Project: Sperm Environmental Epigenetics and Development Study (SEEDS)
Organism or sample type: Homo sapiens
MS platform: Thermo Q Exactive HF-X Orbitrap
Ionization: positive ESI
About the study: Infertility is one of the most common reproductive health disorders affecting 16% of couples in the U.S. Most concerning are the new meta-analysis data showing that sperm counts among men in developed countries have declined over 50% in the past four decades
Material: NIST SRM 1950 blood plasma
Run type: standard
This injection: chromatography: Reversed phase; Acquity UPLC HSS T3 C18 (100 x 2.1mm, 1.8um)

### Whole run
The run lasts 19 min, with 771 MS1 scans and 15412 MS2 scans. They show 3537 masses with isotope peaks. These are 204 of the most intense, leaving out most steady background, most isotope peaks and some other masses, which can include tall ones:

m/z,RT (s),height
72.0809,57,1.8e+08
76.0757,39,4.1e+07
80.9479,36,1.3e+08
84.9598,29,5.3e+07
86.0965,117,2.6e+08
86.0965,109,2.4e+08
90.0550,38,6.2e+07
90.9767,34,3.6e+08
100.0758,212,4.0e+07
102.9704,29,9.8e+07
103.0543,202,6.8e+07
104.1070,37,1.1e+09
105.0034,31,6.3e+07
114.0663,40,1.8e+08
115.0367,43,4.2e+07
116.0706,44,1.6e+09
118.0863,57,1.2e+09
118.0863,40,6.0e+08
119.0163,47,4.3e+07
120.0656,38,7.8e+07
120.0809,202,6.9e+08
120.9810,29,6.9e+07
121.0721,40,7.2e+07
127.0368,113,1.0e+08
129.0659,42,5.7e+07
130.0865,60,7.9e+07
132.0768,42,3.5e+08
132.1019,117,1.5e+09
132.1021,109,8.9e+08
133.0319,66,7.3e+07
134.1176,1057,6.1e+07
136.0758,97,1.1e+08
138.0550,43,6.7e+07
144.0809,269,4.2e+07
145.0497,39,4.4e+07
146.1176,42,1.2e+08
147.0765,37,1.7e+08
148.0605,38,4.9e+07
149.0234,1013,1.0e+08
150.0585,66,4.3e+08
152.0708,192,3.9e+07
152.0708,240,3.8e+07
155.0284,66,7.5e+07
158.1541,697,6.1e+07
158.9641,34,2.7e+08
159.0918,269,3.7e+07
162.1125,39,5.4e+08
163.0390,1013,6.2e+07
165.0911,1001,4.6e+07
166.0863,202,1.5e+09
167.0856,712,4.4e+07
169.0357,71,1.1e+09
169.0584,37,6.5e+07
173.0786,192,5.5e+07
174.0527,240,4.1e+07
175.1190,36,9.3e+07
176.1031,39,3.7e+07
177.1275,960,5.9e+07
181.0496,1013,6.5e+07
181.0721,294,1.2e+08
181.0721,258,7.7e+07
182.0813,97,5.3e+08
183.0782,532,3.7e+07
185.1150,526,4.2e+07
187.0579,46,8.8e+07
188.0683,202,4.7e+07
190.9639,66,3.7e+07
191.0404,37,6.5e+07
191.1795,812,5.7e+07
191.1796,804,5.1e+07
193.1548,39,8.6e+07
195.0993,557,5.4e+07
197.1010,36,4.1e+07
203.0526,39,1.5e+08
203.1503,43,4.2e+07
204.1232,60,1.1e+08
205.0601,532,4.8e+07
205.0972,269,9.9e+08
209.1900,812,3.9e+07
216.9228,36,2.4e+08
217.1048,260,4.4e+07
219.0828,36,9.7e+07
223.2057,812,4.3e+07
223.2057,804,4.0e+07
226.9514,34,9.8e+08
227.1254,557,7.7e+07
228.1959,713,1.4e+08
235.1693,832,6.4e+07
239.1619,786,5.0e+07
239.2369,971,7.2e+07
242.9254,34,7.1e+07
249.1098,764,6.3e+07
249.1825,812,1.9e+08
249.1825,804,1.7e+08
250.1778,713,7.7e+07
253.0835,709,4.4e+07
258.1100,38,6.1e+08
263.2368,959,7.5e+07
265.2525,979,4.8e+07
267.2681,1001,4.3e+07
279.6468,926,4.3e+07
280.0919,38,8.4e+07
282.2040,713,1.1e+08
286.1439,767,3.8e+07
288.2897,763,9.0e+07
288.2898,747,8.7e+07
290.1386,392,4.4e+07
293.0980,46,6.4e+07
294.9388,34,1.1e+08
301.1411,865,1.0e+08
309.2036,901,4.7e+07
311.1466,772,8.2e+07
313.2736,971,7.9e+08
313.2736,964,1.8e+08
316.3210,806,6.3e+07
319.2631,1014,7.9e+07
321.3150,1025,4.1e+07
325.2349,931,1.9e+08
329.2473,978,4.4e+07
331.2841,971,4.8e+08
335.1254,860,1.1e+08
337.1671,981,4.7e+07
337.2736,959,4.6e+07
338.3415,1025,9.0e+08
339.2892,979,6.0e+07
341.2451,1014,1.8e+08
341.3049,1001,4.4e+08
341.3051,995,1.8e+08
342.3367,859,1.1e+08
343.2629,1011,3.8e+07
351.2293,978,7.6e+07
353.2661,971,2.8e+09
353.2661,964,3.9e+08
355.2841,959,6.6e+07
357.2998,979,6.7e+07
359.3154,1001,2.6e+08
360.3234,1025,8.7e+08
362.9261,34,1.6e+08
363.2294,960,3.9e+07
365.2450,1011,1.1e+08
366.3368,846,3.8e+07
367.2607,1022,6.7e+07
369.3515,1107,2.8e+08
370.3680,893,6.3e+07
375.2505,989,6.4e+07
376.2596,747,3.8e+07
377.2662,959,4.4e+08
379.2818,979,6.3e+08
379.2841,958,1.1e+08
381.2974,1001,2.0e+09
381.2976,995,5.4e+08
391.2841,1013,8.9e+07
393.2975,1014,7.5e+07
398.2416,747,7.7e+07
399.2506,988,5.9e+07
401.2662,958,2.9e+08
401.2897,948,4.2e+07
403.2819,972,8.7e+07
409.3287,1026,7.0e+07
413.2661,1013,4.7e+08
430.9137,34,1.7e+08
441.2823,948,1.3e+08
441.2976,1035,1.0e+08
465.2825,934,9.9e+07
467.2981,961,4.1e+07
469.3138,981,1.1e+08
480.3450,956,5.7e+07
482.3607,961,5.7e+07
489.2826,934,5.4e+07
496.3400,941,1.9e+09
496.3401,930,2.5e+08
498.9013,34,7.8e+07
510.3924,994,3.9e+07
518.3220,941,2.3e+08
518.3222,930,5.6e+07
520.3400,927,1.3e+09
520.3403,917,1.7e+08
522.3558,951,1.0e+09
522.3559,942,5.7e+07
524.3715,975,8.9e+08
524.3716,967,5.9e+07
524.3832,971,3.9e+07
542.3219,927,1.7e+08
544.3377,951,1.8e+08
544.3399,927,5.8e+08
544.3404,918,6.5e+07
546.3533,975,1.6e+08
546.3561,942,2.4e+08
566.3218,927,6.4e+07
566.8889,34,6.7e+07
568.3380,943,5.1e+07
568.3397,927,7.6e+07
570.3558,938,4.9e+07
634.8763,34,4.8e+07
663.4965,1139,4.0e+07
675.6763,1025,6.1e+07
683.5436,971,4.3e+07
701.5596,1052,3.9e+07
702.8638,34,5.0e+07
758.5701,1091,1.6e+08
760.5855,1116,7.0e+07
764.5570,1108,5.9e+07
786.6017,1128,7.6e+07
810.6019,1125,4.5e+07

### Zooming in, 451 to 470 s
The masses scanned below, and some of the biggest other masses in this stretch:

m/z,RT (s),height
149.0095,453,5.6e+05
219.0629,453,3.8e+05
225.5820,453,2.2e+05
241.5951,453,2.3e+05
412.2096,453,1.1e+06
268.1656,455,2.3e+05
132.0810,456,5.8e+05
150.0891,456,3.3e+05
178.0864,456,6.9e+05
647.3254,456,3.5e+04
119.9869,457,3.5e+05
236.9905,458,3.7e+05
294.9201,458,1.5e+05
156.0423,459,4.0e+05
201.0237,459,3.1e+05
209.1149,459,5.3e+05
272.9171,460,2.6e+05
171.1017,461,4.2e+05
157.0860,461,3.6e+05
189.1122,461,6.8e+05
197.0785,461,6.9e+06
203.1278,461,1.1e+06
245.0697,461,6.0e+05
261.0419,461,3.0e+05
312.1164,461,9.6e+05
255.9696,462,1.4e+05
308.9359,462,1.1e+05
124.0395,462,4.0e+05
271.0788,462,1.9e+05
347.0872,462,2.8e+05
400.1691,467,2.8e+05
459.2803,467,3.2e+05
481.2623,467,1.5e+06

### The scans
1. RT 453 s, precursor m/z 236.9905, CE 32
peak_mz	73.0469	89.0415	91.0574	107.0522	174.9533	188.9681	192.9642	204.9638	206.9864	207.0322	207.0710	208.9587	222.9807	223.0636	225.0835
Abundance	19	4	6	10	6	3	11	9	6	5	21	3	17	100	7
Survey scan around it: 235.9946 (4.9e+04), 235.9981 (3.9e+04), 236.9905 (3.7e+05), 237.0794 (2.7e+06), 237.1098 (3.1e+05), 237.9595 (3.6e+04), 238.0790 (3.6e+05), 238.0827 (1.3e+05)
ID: Reads as siloxane background ion. Estimated probability 0.95. The spectrum may be mixed.

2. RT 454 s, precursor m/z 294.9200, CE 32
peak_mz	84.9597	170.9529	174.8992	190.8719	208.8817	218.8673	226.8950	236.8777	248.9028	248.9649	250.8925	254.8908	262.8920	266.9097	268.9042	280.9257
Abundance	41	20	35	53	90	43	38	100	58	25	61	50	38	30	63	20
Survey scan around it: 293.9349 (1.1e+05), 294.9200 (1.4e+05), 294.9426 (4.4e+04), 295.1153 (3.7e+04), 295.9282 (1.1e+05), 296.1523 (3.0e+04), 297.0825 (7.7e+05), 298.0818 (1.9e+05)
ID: Reads as inorganic or metal-containing ion. Estimated probability 0.80.

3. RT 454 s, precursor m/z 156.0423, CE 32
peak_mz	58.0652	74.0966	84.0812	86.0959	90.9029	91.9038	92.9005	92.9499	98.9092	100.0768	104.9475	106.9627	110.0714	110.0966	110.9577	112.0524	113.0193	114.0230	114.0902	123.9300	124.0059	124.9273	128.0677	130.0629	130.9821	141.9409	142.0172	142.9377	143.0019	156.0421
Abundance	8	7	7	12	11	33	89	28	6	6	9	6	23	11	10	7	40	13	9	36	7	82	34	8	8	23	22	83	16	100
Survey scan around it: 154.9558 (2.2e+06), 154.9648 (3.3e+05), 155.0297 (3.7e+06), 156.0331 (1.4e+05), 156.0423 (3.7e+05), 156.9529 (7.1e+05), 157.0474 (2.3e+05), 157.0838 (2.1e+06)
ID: Small ions: 58.0652 C3H8N+. The spectrum may be mixed.

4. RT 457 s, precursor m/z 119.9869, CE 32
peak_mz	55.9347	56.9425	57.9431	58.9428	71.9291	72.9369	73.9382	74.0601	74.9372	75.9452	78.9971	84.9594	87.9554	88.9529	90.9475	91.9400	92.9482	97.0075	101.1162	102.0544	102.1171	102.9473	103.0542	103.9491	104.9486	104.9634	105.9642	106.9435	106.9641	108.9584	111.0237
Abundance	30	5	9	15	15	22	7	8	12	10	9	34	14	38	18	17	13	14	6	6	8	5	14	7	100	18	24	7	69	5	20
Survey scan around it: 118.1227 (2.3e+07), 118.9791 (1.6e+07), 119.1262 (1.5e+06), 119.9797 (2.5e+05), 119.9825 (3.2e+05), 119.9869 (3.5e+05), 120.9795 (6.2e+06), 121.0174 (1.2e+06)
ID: Reads as inorganic or metal-containing ion. Estimated probability 0.80. The spectrum may be mixed.

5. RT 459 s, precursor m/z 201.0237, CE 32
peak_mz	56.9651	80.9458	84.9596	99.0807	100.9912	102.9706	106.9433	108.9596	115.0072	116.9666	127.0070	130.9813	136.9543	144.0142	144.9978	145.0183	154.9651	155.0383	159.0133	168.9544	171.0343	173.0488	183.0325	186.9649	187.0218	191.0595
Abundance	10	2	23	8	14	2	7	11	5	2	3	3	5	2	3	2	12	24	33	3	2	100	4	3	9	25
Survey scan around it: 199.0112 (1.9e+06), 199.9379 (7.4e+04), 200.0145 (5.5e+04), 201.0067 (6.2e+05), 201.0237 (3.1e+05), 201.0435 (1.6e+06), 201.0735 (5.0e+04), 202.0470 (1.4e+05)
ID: Neutral losses: C2H2O to 159.0133. The spectrum may be mixed.

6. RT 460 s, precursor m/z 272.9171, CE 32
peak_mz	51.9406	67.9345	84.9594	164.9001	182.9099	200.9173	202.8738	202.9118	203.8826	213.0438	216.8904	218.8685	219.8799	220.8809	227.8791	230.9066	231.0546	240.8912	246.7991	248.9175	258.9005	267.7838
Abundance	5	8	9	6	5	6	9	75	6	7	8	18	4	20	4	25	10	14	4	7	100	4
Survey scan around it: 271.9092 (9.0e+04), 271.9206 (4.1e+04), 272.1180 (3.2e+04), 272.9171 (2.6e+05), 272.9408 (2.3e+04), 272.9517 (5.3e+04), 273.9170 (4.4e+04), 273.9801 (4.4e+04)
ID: Reads as inorganic or metal-containing ion. Estimated probability 0.80.

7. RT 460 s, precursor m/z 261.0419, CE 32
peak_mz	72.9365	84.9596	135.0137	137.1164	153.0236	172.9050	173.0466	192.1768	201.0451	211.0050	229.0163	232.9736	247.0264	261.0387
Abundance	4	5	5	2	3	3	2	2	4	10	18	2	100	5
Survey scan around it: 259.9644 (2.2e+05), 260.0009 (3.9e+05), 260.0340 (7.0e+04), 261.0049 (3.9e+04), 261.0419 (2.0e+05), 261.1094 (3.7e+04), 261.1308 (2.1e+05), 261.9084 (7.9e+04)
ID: Ranked ion formulas (unconfirmed): C9H10N4NaO2S+, score 0.25. The spectrum may be mixed.

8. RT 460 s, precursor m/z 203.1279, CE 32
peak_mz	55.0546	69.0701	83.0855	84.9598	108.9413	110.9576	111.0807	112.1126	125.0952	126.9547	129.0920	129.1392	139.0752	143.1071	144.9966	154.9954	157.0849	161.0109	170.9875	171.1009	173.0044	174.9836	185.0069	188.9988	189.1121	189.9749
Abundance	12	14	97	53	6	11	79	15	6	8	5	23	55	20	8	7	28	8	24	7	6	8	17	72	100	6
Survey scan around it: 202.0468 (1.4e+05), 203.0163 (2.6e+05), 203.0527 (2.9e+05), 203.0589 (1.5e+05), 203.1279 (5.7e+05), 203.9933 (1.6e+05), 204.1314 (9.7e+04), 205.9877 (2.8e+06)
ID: Assigned ions: 189.1121 C9H17O4+, 143.1071 C8H15O2+, 139.0752 C8H11O2+, 111.0807 C7H11O+, 83.0855 C6H11+, 69.0701 C5H9+. C10H19O4+; most likely C10H18O4 as [M+H]+. No structure assigned. Estimated probability 0.97.

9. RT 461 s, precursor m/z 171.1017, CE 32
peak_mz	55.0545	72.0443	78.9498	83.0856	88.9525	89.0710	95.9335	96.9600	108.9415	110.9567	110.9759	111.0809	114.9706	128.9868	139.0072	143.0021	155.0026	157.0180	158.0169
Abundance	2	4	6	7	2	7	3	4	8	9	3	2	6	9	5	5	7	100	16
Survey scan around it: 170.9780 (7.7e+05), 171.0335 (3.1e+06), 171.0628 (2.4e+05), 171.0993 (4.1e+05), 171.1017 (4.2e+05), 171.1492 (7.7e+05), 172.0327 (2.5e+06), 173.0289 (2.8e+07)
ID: Ion formula C9H15O3+; adduct and structure open. Another ion of the same compound would help confirm this. Much of the strong signal is not assigned to this ion. The spectrum may be mixed.

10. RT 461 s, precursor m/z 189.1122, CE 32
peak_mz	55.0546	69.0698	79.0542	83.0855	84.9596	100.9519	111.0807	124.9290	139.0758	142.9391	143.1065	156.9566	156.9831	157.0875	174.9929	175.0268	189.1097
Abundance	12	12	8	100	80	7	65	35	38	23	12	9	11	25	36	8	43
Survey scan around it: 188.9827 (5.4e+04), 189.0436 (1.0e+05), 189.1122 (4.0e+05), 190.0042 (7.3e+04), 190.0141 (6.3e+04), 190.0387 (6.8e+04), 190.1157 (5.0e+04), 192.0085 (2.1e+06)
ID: Assigned ions: 111.0807 C7H11O+, 83.0855 C6H11+. Ion formula C9H17O4+; adduct and structure open. May be an in-source fragment. Estimated probability 1.00.

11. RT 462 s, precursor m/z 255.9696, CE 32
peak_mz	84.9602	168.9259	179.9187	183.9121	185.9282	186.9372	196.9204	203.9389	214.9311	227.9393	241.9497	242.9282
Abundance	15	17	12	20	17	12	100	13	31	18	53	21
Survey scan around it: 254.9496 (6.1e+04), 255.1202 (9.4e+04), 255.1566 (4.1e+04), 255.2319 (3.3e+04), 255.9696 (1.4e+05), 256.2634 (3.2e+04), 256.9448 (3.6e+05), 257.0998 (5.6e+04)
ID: Reads as inorganic or metal-containing ion. Estimated probability 0.80. The spectrum may be mixed.

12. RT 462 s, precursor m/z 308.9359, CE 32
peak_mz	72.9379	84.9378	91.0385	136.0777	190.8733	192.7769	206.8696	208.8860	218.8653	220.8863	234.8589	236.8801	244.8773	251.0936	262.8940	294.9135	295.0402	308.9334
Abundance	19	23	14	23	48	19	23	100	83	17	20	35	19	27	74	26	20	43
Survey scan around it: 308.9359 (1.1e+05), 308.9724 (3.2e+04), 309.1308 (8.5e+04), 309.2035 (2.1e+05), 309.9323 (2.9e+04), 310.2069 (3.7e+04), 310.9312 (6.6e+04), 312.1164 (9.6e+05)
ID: Reads as inorganic or metal-containing ion. Estimated probability 0.80. The spectrum may be mixed.

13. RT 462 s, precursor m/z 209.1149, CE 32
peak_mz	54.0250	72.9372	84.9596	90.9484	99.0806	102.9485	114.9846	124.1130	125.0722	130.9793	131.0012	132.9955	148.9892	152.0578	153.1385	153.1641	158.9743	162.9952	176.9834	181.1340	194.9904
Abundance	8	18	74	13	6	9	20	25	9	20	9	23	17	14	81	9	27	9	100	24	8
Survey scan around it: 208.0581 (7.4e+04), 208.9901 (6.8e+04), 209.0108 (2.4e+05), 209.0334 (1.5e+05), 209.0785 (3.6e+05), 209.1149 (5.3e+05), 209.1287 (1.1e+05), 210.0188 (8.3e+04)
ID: Small ions: 99.0806 C6H11O+. The spectrum may be mixed.

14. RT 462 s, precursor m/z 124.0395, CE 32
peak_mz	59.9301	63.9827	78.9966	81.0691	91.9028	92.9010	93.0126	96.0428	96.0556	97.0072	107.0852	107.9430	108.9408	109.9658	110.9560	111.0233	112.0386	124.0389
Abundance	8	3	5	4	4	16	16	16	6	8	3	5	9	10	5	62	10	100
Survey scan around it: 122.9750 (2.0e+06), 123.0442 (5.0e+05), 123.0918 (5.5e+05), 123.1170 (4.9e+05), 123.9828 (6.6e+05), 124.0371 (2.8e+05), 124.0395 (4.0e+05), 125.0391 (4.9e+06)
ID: Ion formula probably C6H6NO2+. The call may need more than this one scan. The spectrum may be mixed.

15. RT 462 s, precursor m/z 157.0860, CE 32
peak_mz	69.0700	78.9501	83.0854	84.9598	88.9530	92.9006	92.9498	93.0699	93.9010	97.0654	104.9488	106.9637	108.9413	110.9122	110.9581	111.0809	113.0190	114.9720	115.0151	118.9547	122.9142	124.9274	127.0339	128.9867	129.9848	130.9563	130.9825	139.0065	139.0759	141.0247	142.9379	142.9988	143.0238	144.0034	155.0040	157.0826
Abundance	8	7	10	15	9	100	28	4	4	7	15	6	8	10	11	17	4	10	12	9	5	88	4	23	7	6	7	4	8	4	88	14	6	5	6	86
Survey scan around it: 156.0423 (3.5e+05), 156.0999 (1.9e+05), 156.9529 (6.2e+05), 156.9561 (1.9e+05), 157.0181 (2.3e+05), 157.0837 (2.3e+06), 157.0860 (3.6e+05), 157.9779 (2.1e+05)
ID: Neutral losses: CH2O2 to 111.0809. Small ions: 139.0759 C8H11O2+, 111.0809 C7H11O+, 97.0654 C6H9O+, 83.0854 C6H11+, 69.0700 C5H9+.

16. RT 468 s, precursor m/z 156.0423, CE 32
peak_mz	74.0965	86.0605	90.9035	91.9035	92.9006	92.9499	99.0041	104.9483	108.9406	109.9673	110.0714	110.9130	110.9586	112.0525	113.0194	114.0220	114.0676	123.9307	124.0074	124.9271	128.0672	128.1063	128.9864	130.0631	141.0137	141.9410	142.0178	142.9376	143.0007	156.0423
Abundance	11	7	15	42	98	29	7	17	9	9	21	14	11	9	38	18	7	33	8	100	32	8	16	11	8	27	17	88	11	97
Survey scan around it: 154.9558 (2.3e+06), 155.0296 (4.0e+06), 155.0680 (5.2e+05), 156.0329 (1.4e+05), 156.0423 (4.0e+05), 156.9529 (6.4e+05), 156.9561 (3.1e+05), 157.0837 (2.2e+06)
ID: Unknown. The spectrum may be mixed.

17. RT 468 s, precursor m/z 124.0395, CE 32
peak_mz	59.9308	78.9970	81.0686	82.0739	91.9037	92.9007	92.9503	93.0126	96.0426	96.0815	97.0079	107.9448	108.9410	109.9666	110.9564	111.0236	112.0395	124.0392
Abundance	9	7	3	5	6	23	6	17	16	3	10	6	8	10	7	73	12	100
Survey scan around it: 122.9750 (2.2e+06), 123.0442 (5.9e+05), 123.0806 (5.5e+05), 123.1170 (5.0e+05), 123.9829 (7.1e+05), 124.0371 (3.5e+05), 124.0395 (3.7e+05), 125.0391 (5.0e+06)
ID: Ion formula probably C6H6NO2+. The call may need more than this one scan. The spectrum may be mixed.

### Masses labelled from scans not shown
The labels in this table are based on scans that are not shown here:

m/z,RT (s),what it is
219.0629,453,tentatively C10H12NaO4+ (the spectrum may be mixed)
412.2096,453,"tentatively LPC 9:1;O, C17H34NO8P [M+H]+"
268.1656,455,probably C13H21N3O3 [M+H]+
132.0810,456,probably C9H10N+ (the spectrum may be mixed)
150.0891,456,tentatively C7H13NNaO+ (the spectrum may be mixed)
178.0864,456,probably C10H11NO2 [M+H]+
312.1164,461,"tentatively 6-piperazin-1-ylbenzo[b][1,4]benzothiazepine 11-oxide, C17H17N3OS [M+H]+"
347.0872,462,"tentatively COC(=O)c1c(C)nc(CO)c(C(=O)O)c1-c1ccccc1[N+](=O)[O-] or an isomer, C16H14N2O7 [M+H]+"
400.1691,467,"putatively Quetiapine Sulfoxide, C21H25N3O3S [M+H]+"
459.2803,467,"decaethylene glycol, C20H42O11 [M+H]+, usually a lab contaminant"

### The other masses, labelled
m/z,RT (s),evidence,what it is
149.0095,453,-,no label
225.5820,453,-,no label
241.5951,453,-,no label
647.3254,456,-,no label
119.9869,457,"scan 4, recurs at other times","probably an inorganic or metal-containing ion (perhaps background, or a peak's tail)"
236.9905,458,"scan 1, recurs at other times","probably a siloxane background ion (perhaps background, or a peak's tail)"
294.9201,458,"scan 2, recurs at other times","probably an inorganic or metal-containing ion (perhaps background, or a peak's tail)"
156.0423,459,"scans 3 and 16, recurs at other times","no label (perhaps background, or a peak's tail)"
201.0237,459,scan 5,no label
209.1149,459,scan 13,no label
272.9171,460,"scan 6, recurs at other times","probably an inorganic or metal-containing ion (perhaps background, or a peak's tail)"
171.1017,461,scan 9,probably C9H15O3+ (the spectrum may be mixed)
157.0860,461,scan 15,no label
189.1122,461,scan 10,C9H17O4+
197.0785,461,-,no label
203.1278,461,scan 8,probably C10H18O4 [M+H]+
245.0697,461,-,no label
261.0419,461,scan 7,no label
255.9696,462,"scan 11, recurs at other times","probably an inorganic or metal-containing ion (perhaps background, or a peak's tail)"
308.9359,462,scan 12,probably an inorganic or metal-containing ion
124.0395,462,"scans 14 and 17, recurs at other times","tentatively C6H6NO2+ (the spectrum may be mixed) (perhaps background, or a peak's tail)"
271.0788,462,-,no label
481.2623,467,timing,"probably [M+Na]+ of the molecule that gives 459.2803 (decaethylene glycol), usually a lab contaminant"

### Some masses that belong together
- At 467 s, 2 masses probably come from one molecule, decaethylene glycol (C20H42O11), usually a lab contaminant: 459.2803 [M+H]+ and 481.2623 [M+Na]+.